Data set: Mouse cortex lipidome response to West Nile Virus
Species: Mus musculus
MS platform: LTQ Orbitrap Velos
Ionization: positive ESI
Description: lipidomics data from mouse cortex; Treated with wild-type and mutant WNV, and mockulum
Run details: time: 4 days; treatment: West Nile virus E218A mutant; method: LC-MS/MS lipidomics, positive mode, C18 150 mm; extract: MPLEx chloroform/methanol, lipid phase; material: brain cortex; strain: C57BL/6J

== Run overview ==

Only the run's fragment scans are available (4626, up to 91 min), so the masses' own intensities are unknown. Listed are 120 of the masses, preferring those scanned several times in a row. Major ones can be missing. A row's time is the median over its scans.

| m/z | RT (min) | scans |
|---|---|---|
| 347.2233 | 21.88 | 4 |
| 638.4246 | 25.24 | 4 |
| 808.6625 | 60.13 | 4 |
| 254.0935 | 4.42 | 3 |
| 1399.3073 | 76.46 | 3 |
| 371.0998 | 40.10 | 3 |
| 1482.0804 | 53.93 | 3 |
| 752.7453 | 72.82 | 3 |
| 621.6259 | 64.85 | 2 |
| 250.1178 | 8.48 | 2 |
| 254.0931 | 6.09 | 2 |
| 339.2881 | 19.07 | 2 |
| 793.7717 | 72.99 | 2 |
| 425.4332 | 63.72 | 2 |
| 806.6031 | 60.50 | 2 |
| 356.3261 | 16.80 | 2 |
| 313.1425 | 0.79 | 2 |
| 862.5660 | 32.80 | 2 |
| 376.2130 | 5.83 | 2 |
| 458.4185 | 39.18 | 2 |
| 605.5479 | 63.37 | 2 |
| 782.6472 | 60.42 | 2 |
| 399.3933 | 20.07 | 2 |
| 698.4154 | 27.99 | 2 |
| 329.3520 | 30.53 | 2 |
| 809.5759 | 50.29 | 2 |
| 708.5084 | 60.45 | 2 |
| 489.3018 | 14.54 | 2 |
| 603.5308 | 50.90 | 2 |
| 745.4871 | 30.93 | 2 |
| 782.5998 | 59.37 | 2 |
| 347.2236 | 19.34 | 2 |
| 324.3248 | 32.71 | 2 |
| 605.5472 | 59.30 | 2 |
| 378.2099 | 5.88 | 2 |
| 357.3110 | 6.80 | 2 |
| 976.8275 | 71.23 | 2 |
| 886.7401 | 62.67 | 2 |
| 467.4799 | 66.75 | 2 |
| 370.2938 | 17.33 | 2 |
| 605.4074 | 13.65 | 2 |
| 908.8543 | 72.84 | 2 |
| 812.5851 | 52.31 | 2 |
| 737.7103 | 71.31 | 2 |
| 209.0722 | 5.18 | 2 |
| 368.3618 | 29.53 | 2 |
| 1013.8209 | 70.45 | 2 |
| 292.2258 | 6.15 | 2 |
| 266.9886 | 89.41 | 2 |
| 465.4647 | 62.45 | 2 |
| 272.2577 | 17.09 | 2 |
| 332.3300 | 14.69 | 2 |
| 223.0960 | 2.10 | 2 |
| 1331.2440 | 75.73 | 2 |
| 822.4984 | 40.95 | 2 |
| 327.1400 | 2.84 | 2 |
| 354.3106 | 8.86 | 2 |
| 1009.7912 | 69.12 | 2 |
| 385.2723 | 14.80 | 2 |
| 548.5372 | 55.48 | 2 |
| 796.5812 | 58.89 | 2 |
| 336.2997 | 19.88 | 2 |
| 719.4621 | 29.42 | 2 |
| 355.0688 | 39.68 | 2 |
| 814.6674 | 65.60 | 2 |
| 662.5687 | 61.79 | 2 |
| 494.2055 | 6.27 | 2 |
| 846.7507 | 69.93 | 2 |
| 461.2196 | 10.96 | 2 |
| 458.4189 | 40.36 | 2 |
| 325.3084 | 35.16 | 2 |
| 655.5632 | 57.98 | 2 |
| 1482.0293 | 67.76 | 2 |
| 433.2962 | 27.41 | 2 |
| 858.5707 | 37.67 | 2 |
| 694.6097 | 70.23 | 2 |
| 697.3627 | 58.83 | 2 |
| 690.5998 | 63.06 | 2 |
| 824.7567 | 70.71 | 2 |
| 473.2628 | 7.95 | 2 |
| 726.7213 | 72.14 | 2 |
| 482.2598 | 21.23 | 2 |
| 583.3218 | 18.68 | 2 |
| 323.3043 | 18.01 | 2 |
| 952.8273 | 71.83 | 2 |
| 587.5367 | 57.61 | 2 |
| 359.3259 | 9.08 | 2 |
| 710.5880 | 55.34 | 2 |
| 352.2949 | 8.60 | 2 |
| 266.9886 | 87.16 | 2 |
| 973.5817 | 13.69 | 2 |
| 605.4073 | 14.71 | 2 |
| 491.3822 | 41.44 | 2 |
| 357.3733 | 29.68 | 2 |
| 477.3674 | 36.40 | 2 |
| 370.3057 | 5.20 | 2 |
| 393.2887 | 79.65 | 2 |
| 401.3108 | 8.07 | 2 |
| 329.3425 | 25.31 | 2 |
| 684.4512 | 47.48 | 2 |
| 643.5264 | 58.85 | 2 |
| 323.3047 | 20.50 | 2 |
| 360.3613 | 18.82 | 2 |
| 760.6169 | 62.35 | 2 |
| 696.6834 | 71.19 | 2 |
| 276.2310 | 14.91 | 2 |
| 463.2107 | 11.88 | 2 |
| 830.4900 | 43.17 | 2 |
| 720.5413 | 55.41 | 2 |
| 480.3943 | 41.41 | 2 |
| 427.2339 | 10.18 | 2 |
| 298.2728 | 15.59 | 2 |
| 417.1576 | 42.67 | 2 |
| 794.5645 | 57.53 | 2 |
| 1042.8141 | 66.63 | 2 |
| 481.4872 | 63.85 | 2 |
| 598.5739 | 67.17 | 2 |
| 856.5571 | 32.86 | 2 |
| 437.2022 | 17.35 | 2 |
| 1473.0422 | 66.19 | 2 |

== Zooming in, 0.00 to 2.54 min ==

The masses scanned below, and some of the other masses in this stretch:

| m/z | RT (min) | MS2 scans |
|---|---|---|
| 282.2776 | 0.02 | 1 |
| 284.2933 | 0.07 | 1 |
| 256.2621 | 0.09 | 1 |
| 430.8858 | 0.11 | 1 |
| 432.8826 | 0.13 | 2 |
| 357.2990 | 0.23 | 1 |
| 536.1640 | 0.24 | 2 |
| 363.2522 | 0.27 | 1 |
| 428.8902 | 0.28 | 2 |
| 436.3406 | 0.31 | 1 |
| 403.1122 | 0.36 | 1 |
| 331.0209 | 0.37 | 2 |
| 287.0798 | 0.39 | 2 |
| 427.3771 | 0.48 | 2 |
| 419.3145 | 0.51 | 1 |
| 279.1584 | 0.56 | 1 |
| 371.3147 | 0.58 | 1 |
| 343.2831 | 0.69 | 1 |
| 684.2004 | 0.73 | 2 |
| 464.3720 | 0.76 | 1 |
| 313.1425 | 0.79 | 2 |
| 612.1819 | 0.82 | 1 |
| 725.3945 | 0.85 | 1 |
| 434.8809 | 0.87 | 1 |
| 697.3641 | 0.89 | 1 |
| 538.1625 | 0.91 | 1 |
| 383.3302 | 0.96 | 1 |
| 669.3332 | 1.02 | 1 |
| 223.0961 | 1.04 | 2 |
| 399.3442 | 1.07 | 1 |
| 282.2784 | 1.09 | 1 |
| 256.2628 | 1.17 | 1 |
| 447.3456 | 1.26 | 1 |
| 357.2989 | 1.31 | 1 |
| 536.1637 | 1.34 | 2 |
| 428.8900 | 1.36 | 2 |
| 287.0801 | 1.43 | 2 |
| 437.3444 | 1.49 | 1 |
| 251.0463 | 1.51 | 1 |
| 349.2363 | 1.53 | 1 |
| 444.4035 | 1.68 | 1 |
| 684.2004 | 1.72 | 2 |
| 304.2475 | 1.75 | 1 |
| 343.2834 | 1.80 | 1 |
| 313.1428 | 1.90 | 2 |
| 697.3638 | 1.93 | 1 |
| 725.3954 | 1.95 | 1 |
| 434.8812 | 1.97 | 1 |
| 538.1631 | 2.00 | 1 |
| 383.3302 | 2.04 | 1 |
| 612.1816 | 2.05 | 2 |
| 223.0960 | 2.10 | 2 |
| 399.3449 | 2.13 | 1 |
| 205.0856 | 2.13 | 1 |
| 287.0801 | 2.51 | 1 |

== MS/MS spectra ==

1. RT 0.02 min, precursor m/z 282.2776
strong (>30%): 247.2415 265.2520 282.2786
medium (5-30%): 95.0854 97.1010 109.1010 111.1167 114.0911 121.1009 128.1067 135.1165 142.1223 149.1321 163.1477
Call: Neutral losses: NH3 to 265.2520, H2O + NH3 to 247.2415. Tentatively the lipid FA 18:1 amide (C18H35NO, [M+H]+).

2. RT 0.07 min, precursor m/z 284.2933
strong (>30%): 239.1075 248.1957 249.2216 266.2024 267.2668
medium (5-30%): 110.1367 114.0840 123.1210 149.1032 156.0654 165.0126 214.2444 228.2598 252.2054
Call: Neutral losses: NH3 to 267.2668. Ion formula C18H38NO+; adduct and structure open.

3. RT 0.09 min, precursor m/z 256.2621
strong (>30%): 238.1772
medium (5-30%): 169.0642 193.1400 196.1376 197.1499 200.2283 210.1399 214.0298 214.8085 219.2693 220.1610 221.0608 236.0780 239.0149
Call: Tentative composition C16H34NO+.

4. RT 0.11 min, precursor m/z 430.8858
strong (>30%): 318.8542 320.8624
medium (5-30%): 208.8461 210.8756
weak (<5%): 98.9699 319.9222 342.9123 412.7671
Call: Likely inorganic or metal-containing ion. This scan alone may not settle the call.

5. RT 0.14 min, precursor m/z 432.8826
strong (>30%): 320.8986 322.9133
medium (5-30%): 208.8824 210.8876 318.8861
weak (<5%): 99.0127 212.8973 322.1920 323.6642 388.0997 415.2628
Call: Likely inorganic or metal-containing ion. This scan alone may not settle the call.

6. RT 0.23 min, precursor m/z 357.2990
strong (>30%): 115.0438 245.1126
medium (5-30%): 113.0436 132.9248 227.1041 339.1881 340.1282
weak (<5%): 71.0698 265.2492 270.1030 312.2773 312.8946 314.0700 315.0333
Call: Tentative composition C21H41O4+. This scan alone may not settle the call. Much of the strong signal is not assigned to this ion.

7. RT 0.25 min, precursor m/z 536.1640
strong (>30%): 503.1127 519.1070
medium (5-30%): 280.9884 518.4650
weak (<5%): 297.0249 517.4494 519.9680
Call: Likely siloxane background ion. This scan alone may not settle the call.

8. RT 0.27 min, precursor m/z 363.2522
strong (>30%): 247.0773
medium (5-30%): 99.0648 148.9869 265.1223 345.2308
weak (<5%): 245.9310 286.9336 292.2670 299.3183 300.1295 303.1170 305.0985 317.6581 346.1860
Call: Tentative composition C22H35O4+. This scan alone may not settle the call. Much of the strong signal is not assigned to this ion.

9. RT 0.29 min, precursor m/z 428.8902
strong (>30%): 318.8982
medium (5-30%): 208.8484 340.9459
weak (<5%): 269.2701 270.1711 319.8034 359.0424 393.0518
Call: Likely inorganic or metal-containing ion.

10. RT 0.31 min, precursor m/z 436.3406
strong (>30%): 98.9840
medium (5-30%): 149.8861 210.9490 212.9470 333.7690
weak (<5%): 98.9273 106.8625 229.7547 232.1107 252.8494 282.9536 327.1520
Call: Tentative composition C26H46NO4+. This scan alone may not settle the call. Much of the strong signal is not assigned to this ion.

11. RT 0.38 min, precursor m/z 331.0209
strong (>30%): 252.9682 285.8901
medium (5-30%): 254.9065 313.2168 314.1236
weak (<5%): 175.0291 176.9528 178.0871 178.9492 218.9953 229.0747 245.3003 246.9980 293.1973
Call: Likely inorganic or metal-containing ion. This scan alone may not settle the call.

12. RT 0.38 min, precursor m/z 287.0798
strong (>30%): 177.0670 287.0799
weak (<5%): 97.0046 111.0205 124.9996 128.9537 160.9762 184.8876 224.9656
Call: Tentative composition C9H21O6P2+.
Chance of each structure for C9H20O6P2 [M+H]+: CCC1(COP(C)(=O)OC)COP(C)(=O)OC1 (29%) | not listed (71%)

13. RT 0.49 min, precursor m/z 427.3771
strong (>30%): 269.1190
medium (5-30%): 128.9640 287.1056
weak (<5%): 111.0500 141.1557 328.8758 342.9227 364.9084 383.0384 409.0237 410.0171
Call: Tentative composition C26H51O4+. This scan alone may not settle the call. Much of the strong signal is not assigned to this ion.

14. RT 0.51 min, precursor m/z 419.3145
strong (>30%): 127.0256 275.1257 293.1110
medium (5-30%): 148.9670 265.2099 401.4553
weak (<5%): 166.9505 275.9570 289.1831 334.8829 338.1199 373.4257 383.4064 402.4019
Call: Tentative composition C26H43O4+. This scan alone may not settle the call. Much of the strong signal is not assigned to this ion.

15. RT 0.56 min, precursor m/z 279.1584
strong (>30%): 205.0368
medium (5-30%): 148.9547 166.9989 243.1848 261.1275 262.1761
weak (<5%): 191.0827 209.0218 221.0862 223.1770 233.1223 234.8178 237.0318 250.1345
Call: Tentative composition C16H23O4+. This scan alone may not settle the call. Much of the strong signal is not assigned to this ion.

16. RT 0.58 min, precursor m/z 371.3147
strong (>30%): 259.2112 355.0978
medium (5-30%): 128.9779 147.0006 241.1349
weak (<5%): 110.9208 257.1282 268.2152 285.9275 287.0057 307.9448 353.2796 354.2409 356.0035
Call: Ion formula C22H43O4+; adduct and structure open. This scan alone may not settle the call. Much of the strong signal is not assigned to this ion.

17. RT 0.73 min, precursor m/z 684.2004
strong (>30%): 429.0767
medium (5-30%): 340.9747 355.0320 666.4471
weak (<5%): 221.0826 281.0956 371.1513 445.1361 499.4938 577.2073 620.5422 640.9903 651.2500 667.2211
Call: Likely siloxane background ion. This scan alone may not settle the call.

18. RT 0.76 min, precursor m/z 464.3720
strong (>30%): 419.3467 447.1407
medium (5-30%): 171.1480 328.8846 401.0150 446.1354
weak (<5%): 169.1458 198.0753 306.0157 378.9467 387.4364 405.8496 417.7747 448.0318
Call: Tentative composition C28H50NO4+. This scan alone may not settle the call. Much of the strong signal is not assigned to this ion.

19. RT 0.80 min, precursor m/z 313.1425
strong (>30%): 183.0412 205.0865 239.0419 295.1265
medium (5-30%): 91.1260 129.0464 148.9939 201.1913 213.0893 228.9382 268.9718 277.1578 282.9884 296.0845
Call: Tentative composition C19H21O4+.

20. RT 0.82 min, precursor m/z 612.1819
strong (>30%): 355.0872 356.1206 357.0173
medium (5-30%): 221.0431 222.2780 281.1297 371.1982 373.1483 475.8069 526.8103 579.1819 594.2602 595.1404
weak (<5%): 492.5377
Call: Likely siloxane background ion. This scan alone may not settle the call.

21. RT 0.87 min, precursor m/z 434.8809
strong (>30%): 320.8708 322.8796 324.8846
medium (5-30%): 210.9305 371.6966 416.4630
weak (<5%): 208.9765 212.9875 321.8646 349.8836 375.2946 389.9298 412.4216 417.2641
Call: Likely inorganic or metal-containing ion.

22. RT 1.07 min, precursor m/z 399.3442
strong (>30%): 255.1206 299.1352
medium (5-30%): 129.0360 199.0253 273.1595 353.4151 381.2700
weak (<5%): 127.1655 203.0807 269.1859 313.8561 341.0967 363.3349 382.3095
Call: Tentative composition C24H47O4+. This scan alone may not settle the call. Much of the strong signal is not assigned to this ion.

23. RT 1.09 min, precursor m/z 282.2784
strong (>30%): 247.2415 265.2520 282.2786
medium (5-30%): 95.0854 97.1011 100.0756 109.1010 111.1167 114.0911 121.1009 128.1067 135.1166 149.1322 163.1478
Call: Neutral losses: NH3 to 265.2520, H2O + NH3 to 247.2415. Tentatively the lipid FA 18:1 amide (C18H35NO, [M+H]+).

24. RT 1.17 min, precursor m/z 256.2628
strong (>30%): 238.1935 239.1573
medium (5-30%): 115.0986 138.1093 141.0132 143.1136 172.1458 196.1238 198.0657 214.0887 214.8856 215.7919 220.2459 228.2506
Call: Tentative composition C16H34NO+. This scan alone may not settle the call.

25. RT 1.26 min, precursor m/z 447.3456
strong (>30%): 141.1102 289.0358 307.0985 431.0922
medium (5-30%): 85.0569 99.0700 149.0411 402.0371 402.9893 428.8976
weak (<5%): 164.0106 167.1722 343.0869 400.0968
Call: Tentative composition C28H47O4+. This scan alone may not settle the call. Much of the strong signal is not assigned to this ion.

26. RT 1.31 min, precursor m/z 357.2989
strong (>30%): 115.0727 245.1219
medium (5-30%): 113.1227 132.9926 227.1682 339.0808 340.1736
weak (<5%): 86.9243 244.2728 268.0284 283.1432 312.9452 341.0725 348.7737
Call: Ion formula C21H41O4+; adduct and structure open. This scan alone may not settle the call. Much of the strong signal is not assigned to this ion.

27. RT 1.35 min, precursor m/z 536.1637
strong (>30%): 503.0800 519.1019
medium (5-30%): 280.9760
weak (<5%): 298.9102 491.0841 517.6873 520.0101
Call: Likely siloxane background ion. This scan alone may not settle the call.

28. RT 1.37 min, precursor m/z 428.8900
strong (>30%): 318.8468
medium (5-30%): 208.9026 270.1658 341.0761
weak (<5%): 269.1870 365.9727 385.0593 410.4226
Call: Ion formula C9H16Cl6O4P+; adduct and structure open. This scan alone may not settle the call. Much of the strong signal is not assigned to this ion.

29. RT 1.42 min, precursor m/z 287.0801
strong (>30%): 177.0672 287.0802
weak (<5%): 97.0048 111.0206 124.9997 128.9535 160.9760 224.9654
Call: Tentative composition C9H21O6P2+.
Chance of each structure for C9H20O6P2 [M+H]+: CCC1(COP(C)(=O)OC)COP(C)(=O)OC1 (29%) | not listed (71%)

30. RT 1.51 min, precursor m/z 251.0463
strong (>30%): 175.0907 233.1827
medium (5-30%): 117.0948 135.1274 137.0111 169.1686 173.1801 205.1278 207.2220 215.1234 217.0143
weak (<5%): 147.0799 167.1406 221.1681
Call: Likely inorganic or metal-containing ion. This scan alone may not settle the call.

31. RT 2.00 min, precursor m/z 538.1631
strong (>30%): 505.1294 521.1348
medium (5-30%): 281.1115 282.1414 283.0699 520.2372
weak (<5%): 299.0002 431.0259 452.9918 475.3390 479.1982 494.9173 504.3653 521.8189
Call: Candidate ion formulas, none certain: C21H27F3N3O10+ 0.15; C27H28N3O7S+ 0.15. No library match.

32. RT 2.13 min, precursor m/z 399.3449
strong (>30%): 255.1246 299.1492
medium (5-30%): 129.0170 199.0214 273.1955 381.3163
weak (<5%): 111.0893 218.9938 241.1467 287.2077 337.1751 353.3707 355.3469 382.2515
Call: Ion formula C24H47O4+; adduct and structure open. This scan alone may not settle the call. Much of the strong signal is not assigned to this ion.

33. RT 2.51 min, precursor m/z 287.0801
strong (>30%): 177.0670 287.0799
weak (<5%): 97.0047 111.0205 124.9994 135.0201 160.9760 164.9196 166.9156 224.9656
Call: Tentative composition C9H21O6P2+.
Chance of each structure for C9H20O6P2 [M+H]+: CCC1(COP(C)(=O)OC)COP(C)(=O)OC1 (29%) | not listed (71%)

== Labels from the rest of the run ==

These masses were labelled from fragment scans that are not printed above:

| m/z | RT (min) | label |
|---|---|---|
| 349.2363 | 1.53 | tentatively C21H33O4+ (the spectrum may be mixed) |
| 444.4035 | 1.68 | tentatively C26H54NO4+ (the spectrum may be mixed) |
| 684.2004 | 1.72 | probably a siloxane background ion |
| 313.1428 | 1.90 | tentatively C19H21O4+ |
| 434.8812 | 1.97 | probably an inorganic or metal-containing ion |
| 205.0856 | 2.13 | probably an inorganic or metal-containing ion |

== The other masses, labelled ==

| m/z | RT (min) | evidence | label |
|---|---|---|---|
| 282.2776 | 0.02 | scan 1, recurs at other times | tentatively FA 18:1 amide, C18H35NO [M+H]+, usually a lab contaminant (perhaps background, or a peak's tail) |
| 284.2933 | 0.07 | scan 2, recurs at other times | probably C18H38NO+ (perhaps background, or a peak's tail) |
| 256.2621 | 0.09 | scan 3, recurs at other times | tentatively C16H34NO+ (perhaps background, or a peak's tail) |
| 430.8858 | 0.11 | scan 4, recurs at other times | probably an inorganic or metal-containing ion (perhaps background, or a peak's tail) |
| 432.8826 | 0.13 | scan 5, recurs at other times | probably an inorganic or metal-containing ion (perhaps background, or a peak's tail) |
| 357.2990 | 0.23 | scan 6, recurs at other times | tentatively C21H41O4+ (the spectrum may be mixed) (perhaps background, or a peak's tail) |
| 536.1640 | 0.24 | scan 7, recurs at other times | probably a siloxane background ion (perhaps background, or a peak's tail) |
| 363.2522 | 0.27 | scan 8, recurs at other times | tentatively C22H35O4+ (the spectrum may be mixed) (perhaps background, or a peak's tail) |
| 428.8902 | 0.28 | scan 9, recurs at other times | probably an inorganic or metal-containing ion (perhaps background, or a peak's tail) |
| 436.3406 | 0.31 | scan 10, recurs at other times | tentatively C26H46NO4+ (the spectrum may be mixed) (perhaps background, or a peak's tail) |
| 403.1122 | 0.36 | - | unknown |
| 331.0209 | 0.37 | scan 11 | probably an inorganic or metal-containing ion |
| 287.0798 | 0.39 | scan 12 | tentatively C9H21O6P2+ |
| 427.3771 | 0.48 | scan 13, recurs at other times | tentatively C26H51O4+ (the spectrum may be mixed) (perhaps background, or a peak's tail) |
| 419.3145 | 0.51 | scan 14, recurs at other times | tentatively C26H43O4+ (the spectrum may be mixed) (perhaps background, or a peak's tail) |
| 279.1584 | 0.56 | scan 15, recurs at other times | tentatively C16H23O4+ (the spectrum may be mixed) (perhaps background, or a peak's tail) |
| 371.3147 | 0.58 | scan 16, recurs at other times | probably C22H43O4+ (the spectrum may be mixed) (perhaps background, or a peak's tail) |
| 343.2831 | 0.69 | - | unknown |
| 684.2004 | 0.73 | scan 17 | probably a siloxane background ion |
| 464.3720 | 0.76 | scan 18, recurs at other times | tentatively C28H50NO4+ (the spectrum may be mixed) (perhaps background, or a peak's tail) |
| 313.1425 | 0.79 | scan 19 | tentatively C19H21O4+ |
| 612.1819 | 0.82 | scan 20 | probably a siloxane background ion |
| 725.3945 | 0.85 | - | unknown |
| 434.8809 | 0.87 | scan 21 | probably an inorganic or metal-containing ion |
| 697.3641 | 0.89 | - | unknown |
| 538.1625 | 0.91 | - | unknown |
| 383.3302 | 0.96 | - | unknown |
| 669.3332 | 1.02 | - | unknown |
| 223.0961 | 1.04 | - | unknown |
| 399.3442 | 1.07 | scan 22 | tentatively C24H47O4+ (the spectrum may be mixed) |
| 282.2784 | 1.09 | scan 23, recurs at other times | tentatively FA 18:1 amide, C18H35NO [M+H]+, usually a lab contaminant (perhaps background, or a peak's tail) |
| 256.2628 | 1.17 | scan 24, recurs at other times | tentatively C16H34NO+ (perhaps background, or a peak's tail) |
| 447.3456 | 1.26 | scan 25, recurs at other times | tentatively C28H47O4+ (the spectrum may be mixed) (perhaps background, or a peak's tail) |
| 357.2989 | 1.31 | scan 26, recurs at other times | probably C21H41O4+ (the spectrum may be mixed) (perhaps background, or a peak's tail) |
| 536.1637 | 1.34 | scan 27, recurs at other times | probably a siloxane background ion (perhaps background, or a peak's tail) |
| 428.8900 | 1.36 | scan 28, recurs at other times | probably C9H16Cl6O4P+ (the spectrum may be mixed) (perhaps background, or a peak's tail) |
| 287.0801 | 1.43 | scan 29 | tentatively C9H21O6P2+ |
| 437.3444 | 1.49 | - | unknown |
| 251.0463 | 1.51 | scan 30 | probably an inorganic or metal-containing ion |
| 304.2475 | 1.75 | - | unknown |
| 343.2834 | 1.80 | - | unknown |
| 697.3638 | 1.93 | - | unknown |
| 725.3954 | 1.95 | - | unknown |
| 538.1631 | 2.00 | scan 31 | unknown |
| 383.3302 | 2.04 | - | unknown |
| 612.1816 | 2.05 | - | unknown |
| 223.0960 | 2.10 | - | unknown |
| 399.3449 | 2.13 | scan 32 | probably C24H47O4+ (the spectrum may be mixed) |
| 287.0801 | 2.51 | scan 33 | tentatively C9H21O6P2+ |